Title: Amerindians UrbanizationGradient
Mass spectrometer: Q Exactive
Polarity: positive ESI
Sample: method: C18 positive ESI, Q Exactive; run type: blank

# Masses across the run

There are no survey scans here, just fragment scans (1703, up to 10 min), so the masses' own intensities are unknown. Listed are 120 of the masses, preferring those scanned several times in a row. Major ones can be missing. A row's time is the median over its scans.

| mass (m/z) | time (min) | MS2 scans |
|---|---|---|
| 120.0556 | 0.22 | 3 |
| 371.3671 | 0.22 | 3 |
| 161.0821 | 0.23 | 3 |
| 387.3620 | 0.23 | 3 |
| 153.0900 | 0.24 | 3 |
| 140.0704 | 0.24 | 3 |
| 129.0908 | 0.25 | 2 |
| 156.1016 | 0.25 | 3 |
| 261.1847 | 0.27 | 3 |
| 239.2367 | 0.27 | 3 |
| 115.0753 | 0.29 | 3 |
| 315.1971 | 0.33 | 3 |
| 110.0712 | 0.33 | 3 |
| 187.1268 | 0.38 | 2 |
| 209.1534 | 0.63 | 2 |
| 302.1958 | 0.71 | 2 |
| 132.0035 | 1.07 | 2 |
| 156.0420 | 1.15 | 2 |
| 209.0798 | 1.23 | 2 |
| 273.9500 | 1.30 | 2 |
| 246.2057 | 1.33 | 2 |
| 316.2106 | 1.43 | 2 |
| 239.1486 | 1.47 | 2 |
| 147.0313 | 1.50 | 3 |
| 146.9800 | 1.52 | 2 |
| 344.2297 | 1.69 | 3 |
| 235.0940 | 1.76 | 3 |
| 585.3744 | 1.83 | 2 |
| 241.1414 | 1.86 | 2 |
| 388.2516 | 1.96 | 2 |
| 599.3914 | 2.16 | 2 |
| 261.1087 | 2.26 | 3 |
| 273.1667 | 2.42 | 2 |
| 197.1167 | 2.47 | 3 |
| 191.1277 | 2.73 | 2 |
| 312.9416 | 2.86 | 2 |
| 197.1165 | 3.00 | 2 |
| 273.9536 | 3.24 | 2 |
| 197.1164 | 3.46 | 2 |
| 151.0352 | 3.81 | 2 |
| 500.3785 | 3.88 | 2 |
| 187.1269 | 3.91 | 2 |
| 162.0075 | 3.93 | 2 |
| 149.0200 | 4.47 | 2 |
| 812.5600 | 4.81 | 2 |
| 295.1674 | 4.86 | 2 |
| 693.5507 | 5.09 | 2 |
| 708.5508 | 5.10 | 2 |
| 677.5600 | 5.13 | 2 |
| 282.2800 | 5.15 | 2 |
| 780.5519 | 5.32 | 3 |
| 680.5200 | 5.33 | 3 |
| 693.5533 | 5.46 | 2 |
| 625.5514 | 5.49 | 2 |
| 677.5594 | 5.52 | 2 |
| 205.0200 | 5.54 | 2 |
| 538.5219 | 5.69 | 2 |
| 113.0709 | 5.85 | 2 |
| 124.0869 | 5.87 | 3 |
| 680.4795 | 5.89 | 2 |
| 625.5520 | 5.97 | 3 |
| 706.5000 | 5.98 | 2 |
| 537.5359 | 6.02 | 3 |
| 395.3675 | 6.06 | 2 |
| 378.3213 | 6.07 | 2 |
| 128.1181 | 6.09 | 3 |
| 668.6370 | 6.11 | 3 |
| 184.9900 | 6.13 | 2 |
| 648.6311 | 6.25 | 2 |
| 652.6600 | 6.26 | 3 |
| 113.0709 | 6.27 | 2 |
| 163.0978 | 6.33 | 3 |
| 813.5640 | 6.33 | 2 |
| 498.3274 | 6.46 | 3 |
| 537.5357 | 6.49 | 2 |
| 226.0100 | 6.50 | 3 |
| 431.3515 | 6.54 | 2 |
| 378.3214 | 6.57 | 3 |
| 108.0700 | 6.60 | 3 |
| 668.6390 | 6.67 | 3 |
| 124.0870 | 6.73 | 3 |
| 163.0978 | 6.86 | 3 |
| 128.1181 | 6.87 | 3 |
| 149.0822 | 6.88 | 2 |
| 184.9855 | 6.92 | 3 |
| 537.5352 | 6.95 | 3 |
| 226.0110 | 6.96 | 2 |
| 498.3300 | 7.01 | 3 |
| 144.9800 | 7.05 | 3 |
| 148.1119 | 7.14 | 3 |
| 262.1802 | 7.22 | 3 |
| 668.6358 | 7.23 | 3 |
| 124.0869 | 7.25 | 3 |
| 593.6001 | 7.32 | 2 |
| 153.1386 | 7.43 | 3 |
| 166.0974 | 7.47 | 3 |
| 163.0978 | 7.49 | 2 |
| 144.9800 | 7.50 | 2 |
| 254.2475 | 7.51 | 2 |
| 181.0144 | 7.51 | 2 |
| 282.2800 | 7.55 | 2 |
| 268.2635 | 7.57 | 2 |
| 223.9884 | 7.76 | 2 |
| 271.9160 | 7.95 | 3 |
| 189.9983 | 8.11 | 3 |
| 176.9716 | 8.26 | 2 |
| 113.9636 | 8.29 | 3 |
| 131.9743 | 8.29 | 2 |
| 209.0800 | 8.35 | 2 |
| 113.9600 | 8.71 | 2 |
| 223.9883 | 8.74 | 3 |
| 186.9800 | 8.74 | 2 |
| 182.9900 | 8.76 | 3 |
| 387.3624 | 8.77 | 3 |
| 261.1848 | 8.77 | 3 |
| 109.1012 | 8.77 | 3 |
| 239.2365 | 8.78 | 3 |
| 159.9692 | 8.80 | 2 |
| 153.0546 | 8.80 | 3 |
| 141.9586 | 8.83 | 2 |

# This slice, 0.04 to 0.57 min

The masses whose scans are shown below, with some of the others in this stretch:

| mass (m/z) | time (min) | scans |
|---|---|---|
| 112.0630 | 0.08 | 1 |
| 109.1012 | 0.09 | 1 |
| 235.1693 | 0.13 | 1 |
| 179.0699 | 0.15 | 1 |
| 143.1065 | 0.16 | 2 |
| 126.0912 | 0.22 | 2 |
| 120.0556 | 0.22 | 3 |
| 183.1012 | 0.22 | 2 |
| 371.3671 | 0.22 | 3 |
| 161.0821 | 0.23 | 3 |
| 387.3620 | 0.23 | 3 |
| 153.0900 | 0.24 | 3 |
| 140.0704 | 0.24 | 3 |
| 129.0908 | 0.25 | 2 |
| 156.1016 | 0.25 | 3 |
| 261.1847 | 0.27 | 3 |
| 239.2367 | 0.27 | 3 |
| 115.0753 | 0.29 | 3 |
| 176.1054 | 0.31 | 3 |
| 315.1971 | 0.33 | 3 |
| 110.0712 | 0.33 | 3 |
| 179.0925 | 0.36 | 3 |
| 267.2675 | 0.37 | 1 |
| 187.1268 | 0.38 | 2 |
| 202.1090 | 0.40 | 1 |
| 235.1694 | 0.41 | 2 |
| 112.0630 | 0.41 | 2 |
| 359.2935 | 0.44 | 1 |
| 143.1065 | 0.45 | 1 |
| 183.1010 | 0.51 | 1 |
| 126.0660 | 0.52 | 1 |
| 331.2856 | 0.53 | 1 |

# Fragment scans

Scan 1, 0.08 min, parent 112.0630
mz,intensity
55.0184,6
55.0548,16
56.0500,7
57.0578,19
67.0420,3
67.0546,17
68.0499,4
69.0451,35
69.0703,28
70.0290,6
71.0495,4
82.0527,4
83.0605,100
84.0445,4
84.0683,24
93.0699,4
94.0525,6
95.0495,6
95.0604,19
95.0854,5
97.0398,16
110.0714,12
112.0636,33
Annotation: Neutral losses: CO to 84.0683. Fragments with one fitting formula: 97.0398 C4H5N2O+, 95.0604 C5H7N2+, 83.0605 C4H7N2+, 70.0290 C3H4NO+, 69.0451 C3H5N2+, 67.0546 C5H7+, 56.0500 C3H6N+, 55.0548 C4H7+, 55.0184 C3H3O+.

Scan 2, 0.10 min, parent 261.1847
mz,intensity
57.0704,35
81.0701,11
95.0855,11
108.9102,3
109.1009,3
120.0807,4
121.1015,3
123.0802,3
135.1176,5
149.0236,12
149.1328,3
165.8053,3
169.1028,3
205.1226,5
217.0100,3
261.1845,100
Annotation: Neutral losses: C4H8 to 205.1226. Fragments with one fitting formula: 149.1328 C11H17+, 135.1176 C10H15+, 121.1015 C9H13+, 109.1009 C8H13+, 95.0855 C7H11+, 81.0701 C6H9+, 57.0704 C4H9+.

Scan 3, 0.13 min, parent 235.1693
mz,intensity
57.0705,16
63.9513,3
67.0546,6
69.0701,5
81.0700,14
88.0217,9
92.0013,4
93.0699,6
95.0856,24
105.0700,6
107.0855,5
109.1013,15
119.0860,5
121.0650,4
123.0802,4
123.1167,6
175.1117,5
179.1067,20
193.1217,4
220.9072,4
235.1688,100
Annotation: Likely 3,5-Ditert-butyl-4-hydroxybenzaldehyde, CC(C)(C)c1cc(C=O)cc(C(C)(C)C)c1O or a close isomer (C15H22O2, [M+H]+).
Peak assignments: 57.0705 C4H9+ | 67.0546 C5H7+ | 69.0701 C5H9+ | 81.0700 C6H9+ | 93.0699 C7H9+ | 95.0856 C7H11+ | 105.0700 C8H9+ | 107.0855 C8H11+ | 109.1013 C8H13+ | 119.0860 C9H11+ | 121.0650 C8H9O+ | 123.0802 C8H11O+ | 123.1167 C9H15+ | 175.1117 C12H15O+ (C3H8O lost) | 179.1067 C11H15O2+ (C4H8 lost) | 193.1217 C12H17O2+ (C3H6 lost) | 235.1688 C15H23O2+ (precursor)
Structure candidates for C15H22O2 [M+H]+, most likely first: 0.48 3,5-Ditert-butyl-4-hydroxybenzaldehyde, CC(C)(C)c1cc(C=O)cc(C(C)(C)C)c1O | 0.09 3,5-Di-tert-butylsalicylaldehyde, CC(C)(C)c1cc(C=O)c(O)c(C(C)(C)C)c1 | 0.43 other

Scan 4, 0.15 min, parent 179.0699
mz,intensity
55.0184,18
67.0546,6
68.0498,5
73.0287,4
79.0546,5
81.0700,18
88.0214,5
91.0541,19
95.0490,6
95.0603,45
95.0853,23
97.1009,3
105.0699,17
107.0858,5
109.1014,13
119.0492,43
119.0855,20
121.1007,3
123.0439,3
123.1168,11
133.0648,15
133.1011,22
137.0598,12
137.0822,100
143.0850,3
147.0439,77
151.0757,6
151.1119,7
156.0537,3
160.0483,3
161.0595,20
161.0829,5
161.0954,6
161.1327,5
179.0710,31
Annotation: Ion formula C10H11O3+; adduct and structure open.
Peak assignments: 55.0184 C3H3O+ | 67.0546 C5H7+ | 73.0287 C3H5O2+ | 79.0546 C6H7+ | 81.0700 C6H9+ (C4H2O3 lost) | 91.0541 C7H7+ (C3H4O3 lost) | 95.0490 C6H7O+ (C4H4O2 lost) | 95.0853 C7H11+ (C3O3 lost) | 105.0699 C8H9+ (C2H2O3 lost) | 107.0858 C8H11+ (C2O3 lost) | 119.0492 C8H7O+ (C2H4O2 lost) | 133.0648 C9H9O+ (CH2O2 lost) | 137.0598 C8H9O2+ (C2H2O lost) | 147.0439 C9H7O2+ (CH4O lost) | 151.0757 C9H11O2+ (CO lost) | 161.0595 C10H9O2+ (H2O lost) | 179.0710 C10H11O3+ (precursor)

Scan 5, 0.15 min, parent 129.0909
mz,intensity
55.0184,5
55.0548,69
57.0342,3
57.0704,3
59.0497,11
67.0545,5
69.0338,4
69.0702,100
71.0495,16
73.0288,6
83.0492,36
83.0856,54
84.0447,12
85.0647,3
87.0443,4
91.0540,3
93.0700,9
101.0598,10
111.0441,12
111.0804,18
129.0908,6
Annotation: C7H13O2+; most likely C7H12O2 as [M+H]+. No structure assigned.
Peak assignments: 55.0184 C3H3O+ (C4H10O lost) | 55.0548 C4H7+ (C3H6O2 lost) | 59.0497 C3H7O+ (C4H6O lost) | 67.0545 C5H7+ (C2H6O2 lost) | 69.0702 C5H9+ (C2H4O2 lost) | 71.0495 C4H7O+ (C3H6O lost) | 73.0288 C3H5O2+ (C4H8 lost) | 83.0492 C5H7O+ (C2H6O lost) | 83.0856 C6H11+ (CH2O2 lost) | 93.0700 C7H9+ (2 H2O lost) | 101.0598 C5H9O2+ (C2H4 lost) | 111.0804 C7H11O+ (H2O lost) | 129.0908 C7H13O2+ (precursor)

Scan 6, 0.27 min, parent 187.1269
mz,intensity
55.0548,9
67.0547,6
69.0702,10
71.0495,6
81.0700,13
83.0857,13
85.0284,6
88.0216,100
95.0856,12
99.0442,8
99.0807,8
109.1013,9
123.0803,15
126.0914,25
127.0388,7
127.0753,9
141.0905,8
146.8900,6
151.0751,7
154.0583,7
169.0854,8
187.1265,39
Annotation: Best ion formula, uncertain: C9H19N2S+.
Peak assignments: 55.0548 C4H7+ | 67.0547 C5H7+ | 69.0702 C5H9+ | 81.0700 C6H9+ | 83.0857 C6H11+ | 88.0216 C3H6NS+ (C6H13N lost) | 95.0856 C7H11+ (C2H8N2S lost) | 109.1013 C8H13+ (CH6N2S lost) | 187.1265 C9H19N2S+ (precursor)
Structure candidates for C9H18N2S [M+H]+, most likely first: 0.49 3-cyclohexyl-1,1-dimethylthiourea, CN(C)C(=S)NC1CCCCC1 | 0.51 other

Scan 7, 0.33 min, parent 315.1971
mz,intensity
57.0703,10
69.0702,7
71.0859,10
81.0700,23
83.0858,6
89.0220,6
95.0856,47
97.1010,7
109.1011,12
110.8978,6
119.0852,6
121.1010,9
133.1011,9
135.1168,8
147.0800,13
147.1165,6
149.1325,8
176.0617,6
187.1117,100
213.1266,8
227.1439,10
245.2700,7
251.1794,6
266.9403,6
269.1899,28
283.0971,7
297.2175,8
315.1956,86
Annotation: C20H27O3+; most likely C20H26O3 as [M+H]+. No structure assigned. Class: Prenol lipids.
Peak assignments: 57.0703 C4H9+ | 69.0702 C5H9+ | 71.0859 C5H11+ | 81.0700 C6H9+ | 83.0858 C6H11+ | 95.0856 C7H11+ | 97.1010 C7H13+ | 109.1011 C8H13+ | 119.0852 C9H11+ | 121.1010 C9H13+ | 133.1011 C10H13+ | 135.1168 C10H15+ | 147.0800 C10H11O+ | 147.1165 C11H15+ | 149.1325 C11H17+ | 187.1117 C13H15O+ | 213.1266 C15H17O+ | 227.1439 C16H19O+ (C4H8O2 lost) | 251.1794 C19H23+ (CH2O2 + H2O lost) | 269.1899 C19H25O+ (CH2O2 lost) | 315.1956 C20H27O3+ (precursor)
Structure candidates for C20H26O3 [M+H]+, most likely first: 0.19 CC(C)c1ccc2c(c1)C(=O)CC1C(C)(C(=O)O)CCCC21C | 0.11 CC(C)c1ccc2c(c1)C(=O)CC1C(C)(OC=O)CCCC21C | 0.04 CC(C)c1ccc2c(c1)CC(=O)C1C(C)(C(=O)O)CCCC21C | 0.03 CC(C)c1ccc2c(c1)C(=O)CC1(C)C(C(=O)O)CCCC21C | 0.63 other

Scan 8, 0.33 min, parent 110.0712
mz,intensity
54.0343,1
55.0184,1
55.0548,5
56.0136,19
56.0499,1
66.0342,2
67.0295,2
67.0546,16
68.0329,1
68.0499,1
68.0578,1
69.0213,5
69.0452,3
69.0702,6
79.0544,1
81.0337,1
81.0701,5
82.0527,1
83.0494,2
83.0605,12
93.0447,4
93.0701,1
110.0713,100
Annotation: C5H8N3+; most likely C5H7N3 as [M+H]+. No structure assigned.

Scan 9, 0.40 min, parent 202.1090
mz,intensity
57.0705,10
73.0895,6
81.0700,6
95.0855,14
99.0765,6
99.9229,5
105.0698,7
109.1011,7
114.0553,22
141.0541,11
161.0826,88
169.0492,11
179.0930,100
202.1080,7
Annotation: Ion formula C10H12N5+; adduct and structure open. Some main peaks are unassigned, so the spectrum may be mixed.

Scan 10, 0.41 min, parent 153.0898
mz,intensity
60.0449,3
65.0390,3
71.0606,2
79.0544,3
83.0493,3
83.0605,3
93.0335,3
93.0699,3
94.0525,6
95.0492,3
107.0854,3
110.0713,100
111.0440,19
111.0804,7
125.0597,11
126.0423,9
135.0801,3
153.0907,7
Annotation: C9H13O2+; most likely C9H12O2 as [M+H]+. No structure assigned.

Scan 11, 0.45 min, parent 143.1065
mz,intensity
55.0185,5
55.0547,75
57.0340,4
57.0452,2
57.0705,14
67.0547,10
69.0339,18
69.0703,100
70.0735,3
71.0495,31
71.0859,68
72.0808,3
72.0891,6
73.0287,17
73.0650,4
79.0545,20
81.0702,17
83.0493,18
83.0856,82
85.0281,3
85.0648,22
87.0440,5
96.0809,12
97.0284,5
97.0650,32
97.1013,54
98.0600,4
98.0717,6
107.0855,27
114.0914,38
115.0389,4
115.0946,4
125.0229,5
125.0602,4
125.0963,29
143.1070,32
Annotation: C8H15O2+; most likely C8H14O2 as [M+H]+. No structure assigned.
Peak assignments: 55.0185 C3H3O+ (C5H12O lost) | 55.0547 C4H7+ (C4H8O2 lost) | 57.0705 C4H9+ (C4H6O2 lost) | 67.0547 C5H7+ (C3H8O2 lost) | 69.0339 C4H5O+ (C4H10O lost) | 69.0703 C5H9+ (C3H6O2 lost) | 71.0495 C4H7O+ (C4H8O lost) | 71.0859 C5H11+ (C3H4O2 lost) | 73.0287 C3H5O2+ (C5H10 lost) | 79.0545 C6H7+ | 81.0702 C6H9+ (C2H6O2 lost) | 83.0493 C5H7O+ (C3H8O lost) | 83.0856 C6H11+ (C2H4O2 lost) | 85.0648 C5H9O+ (C3H6O lost) | 87.0440 C4H7O2+ (C4H8 lost) | 97.0650 C6H9O+ (C2H6O lost) | 97.1013 C7H13+ (CH2O2 lost) | 107.0855 C8H11+ (2 H2O lost) | 125.0963 C8H13O+ (H2O lost) | 143.1070 C8H15O2+ (precursor)
Structure candidates for C8H14O2 [M+H]+, most likely first: 0.10 CCCC1CCCC(=O)O1 | 0.90 other

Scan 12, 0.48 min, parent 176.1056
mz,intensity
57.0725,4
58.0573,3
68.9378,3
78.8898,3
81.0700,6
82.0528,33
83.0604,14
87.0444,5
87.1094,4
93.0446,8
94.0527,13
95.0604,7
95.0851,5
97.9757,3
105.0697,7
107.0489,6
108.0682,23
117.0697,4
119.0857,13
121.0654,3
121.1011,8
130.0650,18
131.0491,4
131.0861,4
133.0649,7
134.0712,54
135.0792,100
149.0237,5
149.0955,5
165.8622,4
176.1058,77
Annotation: Best ion formula, uncertain: C11H14NO+. This spectrum alone may not be enough to confirm it.

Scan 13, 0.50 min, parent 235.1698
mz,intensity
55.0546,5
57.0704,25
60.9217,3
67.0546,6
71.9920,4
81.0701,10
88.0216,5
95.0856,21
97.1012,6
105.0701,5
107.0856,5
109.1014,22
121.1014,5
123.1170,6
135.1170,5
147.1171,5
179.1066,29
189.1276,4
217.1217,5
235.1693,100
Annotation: Likely 3,5-Ditert-butyl-4-hydroxybenzaldehyde, CC(C)(C)c1cc(C=O)cc(C(C)(C)C)c1O or a close isomer (C15H22O2, [M+H]+).
Peak assignments: 55.0546 C4H7+ | 57.0704 C4H9+ | 67.0546 C5H7+ | 81.0701 C6H9+ | 95.0856 C7H11+ | 97.1012 C7H13+ | 105.0701 C8H9+ | 107.0856 C8H11+ | 109.1014 C8H13+ | 121.1014 C9H13+ | 123.1170 C9H15+ | 135.1170 C10H15+ | 147.1171 C11H15+ (C4H8O2 lost) | 179.1066 C11H15O2+ (C4H8 lost) | 189.1276 C13H17O+ (C2H6O lost) | 235.1693 C15H23O2+ (precursor)
Structure candidates for C15H22O2 [M+H]+, most likely first: 0.48 3,5-Ditert-butyl-4-hydroxybenzaldehyde, CC(C)(C)c1cc(C=O)cc(C(C)(C)C)c1O | 0.09 3,5-Di-tert-butylsalicylaldehyde, CC(C)(C)c1cc(C=O)c(O)c(C(C)(C)C)c1 | 0.43 other

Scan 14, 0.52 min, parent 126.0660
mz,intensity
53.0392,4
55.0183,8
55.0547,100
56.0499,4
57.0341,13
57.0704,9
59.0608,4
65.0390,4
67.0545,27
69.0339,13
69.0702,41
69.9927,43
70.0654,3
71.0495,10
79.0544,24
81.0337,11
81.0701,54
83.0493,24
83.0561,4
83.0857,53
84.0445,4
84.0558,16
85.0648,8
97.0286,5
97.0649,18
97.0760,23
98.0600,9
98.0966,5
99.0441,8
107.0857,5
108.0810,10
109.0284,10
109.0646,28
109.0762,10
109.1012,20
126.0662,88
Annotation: Ion formula C5H8N3O+; adduct and structure open. A better scan would help confirm this.

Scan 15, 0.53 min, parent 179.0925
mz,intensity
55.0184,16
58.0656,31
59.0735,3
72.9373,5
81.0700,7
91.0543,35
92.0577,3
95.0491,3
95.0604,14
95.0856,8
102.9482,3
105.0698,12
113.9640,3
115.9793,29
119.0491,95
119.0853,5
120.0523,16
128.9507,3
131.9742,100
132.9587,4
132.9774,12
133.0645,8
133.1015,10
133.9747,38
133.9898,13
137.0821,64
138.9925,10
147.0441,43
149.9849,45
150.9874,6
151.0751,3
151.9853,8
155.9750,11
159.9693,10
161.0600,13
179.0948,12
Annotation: Best ion formula, uncertain: C8H11N4O+. A better scan would help confirm this.

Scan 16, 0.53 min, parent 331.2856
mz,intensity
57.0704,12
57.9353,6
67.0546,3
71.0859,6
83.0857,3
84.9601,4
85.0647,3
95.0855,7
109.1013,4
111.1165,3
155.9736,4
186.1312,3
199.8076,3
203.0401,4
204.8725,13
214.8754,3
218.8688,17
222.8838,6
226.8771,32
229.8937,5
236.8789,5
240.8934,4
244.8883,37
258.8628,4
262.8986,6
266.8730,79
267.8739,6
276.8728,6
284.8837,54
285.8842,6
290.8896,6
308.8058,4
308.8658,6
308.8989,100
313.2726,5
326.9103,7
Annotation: Fragments with one fitting formula: 95.0855 C7H11+, 71.0859 C5H11+, 57.0704 C4H9+.

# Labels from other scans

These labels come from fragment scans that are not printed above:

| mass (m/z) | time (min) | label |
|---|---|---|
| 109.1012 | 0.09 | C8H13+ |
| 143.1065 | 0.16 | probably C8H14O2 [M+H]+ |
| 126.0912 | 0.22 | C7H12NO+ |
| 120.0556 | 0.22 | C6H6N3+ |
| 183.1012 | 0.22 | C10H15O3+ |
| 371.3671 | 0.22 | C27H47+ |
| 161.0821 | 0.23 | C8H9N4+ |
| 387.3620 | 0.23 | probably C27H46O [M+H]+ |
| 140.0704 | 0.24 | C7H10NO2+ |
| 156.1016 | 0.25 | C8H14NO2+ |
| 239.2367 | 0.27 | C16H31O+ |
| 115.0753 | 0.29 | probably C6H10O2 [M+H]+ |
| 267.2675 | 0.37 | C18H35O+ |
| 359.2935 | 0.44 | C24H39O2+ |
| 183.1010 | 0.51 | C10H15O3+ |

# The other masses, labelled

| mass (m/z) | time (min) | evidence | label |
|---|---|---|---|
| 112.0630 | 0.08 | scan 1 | unassigned |
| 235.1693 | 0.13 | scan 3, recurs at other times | likely 3,5-Ditert-butyl-4-hydroxybenzaldehyde or an isomer, C15H22O2 [M+H]+, usually a lab contaminant (perhaps background, or a peak's tail) |
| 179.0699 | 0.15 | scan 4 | C10H11O3+ |
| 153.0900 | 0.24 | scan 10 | probably C9H12O2 [M+H]+ |
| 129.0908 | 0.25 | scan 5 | probably C7H12O2 [M+H]+ |
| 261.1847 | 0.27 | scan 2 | unassigned |
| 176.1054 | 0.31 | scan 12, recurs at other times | tentatively C11H14NO+ (perhaps background, or a peak's tail) |
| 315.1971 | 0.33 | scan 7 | probably C20H26O3 [M+H]+ |
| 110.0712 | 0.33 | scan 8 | probably C5H7N3 [M+H]+ |
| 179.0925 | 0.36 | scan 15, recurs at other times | tentatively C8H11N4O+ (perhaps background, or a peak's tail) |
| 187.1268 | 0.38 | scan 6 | tentatively C9H19N2S+ |
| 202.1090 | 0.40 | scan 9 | probably C10H12N5+ (the spectrum may be mixed) |
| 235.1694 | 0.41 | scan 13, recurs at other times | likely 3,5-Ditert-butyl-4-hydroxybenzaldehyde or an isomer, C15H22O2 [M+H]+, usually a lab contaminant (perhaps background, or a peak's tail) |
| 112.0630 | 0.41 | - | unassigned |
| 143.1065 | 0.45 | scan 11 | probably C8H14O2 [M+H]+ |
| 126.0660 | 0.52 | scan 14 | probably C5H8N3O+ |
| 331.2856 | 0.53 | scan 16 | unassigned |